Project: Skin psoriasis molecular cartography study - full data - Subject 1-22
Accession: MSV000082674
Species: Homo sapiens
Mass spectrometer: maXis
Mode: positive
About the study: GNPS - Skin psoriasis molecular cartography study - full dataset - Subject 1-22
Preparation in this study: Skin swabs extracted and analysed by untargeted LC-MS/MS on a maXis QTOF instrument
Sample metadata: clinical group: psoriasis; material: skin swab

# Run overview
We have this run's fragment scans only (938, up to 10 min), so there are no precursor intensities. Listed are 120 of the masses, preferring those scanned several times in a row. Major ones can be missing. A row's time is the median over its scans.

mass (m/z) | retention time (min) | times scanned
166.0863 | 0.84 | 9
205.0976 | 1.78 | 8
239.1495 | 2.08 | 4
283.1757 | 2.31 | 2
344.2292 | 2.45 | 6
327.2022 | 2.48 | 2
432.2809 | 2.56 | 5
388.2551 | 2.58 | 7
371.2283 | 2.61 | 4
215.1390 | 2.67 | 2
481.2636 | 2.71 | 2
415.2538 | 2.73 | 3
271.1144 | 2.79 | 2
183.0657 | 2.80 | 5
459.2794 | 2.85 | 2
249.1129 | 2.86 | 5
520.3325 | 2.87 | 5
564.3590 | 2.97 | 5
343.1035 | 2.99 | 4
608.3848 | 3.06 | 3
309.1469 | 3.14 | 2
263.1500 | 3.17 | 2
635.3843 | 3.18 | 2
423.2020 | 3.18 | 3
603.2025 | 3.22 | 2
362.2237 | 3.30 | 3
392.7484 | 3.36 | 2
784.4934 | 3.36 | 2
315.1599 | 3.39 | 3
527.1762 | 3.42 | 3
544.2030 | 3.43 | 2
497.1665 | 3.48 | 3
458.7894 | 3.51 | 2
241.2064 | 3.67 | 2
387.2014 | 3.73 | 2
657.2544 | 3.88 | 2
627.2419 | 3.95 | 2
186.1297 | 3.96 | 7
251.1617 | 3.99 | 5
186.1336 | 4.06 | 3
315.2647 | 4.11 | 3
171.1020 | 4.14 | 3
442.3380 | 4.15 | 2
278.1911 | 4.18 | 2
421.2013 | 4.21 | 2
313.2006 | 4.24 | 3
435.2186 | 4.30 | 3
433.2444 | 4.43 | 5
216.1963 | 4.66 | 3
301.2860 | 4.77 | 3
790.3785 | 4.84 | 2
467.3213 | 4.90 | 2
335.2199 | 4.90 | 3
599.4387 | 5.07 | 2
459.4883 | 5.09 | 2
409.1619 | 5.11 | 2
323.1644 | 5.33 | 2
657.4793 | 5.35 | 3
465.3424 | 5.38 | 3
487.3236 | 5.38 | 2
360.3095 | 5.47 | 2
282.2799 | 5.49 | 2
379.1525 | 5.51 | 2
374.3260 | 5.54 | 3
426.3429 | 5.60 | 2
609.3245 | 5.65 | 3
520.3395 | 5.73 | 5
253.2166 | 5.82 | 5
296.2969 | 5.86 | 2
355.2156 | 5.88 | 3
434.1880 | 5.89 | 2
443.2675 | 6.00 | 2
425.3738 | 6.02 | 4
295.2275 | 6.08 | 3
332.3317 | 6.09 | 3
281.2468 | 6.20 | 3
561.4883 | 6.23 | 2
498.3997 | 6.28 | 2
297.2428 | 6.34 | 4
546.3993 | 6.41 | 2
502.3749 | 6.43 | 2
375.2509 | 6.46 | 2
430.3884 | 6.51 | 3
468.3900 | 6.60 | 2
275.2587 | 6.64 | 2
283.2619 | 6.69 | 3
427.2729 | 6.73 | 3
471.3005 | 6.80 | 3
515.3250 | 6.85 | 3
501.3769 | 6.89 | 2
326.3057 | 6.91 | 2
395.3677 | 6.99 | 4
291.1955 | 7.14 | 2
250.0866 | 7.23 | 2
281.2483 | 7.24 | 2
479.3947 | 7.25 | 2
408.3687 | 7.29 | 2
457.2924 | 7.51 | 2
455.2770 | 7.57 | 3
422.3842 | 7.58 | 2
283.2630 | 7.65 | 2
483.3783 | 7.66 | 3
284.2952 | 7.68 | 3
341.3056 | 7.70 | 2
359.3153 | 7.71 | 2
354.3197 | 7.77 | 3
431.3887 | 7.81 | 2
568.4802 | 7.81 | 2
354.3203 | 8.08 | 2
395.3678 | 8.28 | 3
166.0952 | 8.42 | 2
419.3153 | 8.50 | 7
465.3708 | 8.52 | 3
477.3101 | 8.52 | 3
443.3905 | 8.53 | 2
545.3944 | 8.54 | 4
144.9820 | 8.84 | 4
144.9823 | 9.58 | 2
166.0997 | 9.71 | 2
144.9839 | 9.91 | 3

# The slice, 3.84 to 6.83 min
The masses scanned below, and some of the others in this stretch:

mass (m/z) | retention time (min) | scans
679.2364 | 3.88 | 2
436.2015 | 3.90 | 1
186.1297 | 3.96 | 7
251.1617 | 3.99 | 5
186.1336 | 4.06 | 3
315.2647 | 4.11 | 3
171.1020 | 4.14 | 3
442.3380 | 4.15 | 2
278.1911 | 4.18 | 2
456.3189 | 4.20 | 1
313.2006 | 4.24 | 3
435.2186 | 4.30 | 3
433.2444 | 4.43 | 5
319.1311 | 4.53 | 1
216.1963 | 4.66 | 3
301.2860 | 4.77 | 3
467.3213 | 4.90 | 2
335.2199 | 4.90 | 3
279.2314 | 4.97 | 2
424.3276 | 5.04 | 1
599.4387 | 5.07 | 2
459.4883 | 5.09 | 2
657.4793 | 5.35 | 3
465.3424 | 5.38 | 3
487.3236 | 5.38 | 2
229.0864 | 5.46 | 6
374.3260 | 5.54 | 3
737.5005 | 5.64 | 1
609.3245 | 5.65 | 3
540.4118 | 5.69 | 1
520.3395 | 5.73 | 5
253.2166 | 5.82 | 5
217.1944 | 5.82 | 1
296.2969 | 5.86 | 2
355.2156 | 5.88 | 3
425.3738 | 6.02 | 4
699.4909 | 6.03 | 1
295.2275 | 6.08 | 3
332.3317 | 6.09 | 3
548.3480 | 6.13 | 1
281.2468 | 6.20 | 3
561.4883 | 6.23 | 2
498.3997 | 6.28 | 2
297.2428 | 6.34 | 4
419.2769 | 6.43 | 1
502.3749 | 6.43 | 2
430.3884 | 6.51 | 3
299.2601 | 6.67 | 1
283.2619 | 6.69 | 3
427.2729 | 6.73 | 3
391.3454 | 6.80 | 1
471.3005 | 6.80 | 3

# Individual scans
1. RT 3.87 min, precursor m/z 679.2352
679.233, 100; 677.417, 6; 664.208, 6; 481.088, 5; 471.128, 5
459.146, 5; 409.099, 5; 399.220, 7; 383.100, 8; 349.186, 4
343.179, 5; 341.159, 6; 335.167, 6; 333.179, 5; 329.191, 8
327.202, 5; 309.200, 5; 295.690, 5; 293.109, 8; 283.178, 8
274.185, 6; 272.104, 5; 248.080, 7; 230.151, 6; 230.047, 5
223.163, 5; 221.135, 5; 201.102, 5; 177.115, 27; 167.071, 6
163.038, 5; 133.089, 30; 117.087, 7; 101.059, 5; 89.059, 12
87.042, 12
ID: Ion formula probably C34H40NaO13+. This ion alone may not settle the call.

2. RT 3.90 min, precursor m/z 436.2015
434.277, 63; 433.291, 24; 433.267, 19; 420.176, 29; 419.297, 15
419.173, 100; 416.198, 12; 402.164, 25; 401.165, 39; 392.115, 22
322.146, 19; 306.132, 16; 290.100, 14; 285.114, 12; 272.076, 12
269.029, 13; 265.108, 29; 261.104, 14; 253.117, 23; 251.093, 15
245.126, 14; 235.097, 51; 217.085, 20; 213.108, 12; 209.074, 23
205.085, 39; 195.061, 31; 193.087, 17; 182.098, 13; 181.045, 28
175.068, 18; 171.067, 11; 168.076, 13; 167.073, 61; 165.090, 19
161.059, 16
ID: Neutral losses: NH3 to 419.173, HF to 416.198, H2O + NH3 to 401.165. Formula: undetermined. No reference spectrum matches.

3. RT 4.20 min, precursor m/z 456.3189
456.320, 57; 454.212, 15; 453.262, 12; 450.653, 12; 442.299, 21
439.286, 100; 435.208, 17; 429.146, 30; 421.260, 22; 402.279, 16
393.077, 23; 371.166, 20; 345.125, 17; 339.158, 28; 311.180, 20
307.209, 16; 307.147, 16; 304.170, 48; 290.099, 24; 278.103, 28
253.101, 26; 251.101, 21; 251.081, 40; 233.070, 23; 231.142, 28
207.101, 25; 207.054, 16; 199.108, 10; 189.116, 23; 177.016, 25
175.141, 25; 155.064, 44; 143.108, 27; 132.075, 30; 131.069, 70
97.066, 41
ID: Ion formula probably C21H46NO9+. This scan alone may not settle the call. Some main peaks are unassigned, so the spectrum may be mixed.

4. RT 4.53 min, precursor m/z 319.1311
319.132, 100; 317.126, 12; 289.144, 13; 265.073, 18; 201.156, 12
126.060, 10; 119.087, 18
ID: The ion is C19H20NaO3+. This ion alone may not settle the call.

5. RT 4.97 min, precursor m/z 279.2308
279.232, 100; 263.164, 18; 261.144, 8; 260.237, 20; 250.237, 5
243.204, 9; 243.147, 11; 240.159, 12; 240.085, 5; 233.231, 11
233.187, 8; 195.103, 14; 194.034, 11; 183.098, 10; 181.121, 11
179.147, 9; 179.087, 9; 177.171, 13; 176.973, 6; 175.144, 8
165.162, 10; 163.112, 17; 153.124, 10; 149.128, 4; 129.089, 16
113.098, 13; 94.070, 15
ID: Ion formula probably C18H31O2+. This scan alone may not settle the call.

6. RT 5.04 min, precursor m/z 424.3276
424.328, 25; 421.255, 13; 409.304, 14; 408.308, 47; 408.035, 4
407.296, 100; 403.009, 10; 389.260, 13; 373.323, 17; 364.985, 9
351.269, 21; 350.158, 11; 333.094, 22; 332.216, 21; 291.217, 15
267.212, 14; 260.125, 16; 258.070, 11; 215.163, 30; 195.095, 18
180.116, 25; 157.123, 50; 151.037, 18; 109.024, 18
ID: Ion formula probably C21H46NO7+. This scan alone may not settle the call.

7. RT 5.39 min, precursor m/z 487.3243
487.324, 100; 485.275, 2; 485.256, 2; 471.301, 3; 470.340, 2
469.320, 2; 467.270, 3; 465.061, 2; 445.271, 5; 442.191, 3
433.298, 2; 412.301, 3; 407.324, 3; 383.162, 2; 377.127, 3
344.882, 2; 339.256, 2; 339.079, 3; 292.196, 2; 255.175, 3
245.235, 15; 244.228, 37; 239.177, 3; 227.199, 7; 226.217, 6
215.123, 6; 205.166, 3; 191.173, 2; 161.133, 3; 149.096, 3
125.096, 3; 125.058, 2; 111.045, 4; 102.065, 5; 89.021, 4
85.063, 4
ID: Ion formula probably C24H48NaO8+. This ion alone may not settle the call.

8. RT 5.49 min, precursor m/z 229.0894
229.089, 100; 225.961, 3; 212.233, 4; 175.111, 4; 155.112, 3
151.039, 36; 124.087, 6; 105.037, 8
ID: Ranked ion formulas (unconfirmed): C11H17O3S+ 0.47. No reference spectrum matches.

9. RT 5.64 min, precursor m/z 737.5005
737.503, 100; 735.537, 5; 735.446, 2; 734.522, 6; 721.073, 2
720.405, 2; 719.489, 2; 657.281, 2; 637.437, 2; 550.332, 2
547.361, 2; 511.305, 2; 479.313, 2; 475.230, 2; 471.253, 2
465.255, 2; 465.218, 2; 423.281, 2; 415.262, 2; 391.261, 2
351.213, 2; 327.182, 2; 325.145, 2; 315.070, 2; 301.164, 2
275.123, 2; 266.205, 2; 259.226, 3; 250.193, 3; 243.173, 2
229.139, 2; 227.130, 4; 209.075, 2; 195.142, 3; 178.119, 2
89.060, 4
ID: Neutral losses: H2O to 719.489. Ion formula probably C36H74NaO13+. This ion alone may not settle the call.

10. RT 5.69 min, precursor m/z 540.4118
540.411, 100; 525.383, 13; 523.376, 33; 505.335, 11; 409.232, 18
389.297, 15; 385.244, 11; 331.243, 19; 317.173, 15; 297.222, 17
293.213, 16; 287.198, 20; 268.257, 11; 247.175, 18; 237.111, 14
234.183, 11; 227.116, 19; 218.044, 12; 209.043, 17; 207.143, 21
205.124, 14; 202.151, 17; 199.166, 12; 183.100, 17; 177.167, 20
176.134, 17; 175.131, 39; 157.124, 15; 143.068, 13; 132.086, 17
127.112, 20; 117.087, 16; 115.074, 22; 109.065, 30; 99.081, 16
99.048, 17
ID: Ion formula probably C27H58NO9+. This scan alone may not settle the call.

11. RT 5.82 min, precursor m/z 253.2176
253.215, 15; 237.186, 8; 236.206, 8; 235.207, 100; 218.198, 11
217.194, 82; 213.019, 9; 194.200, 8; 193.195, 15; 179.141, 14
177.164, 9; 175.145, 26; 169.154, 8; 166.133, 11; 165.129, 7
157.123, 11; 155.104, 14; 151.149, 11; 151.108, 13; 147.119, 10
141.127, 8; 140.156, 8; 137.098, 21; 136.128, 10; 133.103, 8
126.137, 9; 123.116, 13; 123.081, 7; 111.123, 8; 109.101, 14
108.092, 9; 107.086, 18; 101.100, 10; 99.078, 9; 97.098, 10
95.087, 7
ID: Neutral losses: H2O to 235.207. Ion formula probably C16H29O2+.

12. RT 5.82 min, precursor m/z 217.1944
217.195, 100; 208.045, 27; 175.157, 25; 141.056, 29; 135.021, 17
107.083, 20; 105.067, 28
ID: Ion formula probably C16H25+. Possibly formed in the source. Some main peaks are unassigned, so the spectrum may be mixed.

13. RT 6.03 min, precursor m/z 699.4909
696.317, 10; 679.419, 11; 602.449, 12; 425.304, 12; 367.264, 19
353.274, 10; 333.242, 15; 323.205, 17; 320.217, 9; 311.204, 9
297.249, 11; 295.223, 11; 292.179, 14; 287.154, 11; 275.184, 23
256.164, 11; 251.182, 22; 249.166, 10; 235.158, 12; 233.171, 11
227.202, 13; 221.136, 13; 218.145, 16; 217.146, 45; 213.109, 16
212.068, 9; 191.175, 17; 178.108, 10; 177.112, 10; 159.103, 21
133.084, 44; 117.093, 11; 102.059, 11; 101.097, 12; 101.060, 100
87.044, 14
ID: Fragments with one fitting formula: 101.097 C6H13O+, 87.044 C4H7O2+. Formula: undetermined. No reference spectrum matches.

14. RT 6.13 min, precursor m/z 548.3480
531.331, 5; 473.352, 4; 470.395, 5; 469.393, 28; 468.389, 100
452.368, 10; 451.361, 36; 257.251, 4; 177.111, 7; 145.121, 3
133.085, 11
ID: Neutral losses: SO3 to 468.389. Fragment formulas: 451.361 C24H51O7+, 177.111 C8H17O4+, 133.085 C6H13O3+. Ion formula probably C24H54NO10S+.

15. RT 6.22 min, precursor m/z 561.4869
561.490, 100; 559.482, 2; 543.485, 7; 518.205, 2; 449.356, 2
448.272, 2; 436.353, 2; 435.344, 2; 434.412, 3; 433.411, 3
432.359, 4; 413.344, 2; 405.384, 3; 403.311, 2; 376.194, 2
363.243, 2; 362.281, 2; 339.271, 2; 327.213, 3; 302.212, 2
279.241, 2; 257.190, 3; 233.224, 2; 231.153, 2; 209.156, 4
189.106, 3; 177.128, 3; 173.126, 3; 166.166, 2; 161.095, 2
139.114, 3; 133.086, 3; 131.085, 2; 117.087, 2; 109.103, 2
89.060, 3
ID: Ion formula probably C36H65O4+. This ion alone may not settle the call.

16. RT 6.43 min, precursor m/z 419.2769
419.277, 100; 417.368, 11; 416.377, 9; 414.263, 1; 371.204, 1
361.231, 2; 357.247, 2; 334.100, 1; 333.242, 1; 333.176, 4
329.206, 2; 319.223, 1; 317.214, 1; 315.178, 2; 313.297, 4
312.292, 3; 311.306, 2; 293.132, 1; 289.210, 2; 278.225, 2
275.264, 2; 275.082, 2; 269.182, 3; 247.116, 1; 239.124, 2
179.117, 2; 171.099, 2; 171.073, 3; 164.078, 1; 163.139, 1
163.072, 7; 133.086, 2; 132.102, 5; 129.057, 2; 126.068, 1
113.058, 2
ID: Ion formula probably C23H40NaO5+. This ion alone may not settle the call.

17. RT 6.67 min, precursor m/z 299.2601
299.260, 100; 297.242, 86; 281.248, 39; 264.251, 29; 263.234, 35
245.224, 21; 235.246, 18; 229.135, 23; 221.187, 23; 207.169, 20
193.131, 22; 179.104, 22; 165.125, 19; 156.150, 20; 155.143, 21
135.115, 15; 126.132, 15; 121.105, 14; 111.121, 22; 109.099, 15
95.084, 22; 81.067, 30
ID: Neutral losses: H2O to 281.248. The ion is C18H35O3+. This scan alone may not settle the call. Some main peaks are unassigned, so the spectrum may be mixed.

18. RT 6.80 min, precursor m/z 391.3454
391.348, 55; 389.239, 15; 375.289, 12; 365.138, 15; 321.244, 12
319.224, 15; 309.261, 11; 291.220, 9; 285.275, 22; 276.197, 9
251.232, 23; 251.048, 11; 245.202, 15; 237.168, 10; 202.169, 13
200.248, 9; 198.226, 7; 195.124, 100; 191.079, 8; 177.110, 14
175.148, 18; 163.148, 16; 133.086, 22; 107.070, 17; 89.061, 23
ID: Fragments with one fitting formula: 163.148 C12H19+, 107.070 C4H11O3+, 89.061 C4H9O2+. Formula: undetermined. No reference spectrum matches.

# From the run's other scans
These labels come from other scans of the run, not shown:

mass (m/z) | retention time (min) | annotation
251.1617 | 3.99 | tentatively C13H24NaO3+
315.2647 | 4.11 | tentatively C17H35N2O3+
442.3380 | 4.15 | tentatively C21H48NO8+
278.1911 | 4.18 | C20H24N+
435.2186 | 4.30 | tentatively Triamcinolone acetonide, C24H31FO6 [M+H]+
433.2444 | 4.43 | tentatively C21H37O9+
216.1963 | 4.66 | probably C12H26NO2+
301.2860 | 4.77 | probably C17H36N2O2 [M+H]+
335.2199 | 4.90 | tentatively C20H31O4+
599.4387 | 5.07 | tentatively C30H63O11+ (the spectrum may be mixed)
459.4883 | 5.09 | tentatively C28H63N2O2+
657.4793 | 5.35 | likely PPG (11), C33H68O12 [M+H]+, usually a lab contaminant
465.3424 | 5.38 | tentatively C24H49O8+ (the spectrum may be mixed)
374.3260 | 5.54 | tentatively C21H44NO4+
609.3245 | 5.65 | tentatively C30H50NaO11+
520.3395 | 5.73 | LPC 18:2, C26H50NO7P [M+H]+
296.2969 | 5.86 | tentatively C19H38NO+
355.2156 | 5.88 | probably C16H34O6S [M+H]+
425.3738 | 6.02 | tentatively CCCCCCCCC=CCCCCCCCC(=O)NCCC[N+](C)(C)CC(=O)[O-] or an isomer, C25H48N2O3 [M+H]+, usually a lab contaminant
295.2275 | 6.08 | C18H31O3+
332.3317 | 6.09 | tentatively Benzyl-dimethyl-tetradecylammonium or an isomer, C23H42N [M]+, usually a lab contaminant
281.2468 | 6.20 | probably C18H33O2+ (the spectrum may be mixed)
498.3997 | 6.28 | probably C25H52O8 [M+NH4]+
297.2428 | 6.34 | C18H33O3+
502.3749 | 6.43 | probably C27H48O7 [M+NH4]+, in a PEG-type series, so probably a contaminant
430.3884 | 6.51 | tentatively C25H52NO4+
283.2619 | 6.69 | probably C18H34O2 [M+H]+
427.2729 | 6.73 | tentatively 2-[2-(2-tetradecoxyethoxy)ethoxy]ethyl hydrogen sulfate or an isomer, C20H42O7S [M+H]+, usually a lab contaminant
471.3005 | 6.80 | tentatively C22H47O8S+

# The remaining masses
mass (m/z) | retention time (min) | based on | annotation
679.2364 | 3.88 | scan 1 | tentatively C34H40NaO13+
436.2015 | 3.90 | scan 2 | unknown
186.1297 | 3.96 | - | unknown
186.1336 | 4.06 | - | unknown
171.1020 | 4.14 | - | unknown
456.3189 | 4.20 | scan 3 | tentatively C21H46NO9+ (the spectrum may be mixed)
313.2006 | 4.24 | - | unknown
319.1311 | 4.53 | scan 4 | probably C19H20NaO3+
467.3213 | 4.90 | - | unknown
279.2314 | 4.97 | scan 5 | tentatively C18H31O2+
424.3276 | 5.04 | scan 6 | tentatively C21H46NO7+
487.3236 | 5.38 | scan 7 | tentatively C24H48NaO8+
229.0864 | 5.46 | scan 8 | unknown
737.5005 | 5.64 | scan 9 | tentatively C36H74NaO13+
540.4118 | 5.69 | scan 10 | tentatively C27H58NO9+
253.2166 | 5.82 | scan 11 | tentatively C16H29O2+
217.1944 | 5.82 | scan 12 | tentatively C16H25+ (the spectrum may be mixed)
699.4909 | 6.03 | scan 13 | unknown
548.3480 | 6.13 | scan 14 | tentatively C24H54NO10S+, in a PEG-type series, so probably a contaminant
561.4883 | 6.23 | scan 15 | tentatively C36H65O4+
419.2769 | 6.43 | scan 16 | tentatively C23H40NaO5+
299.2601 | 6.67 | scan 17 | probably C18H35O3+ (the spectrum may be mixed)
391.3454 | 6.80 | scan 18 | unknown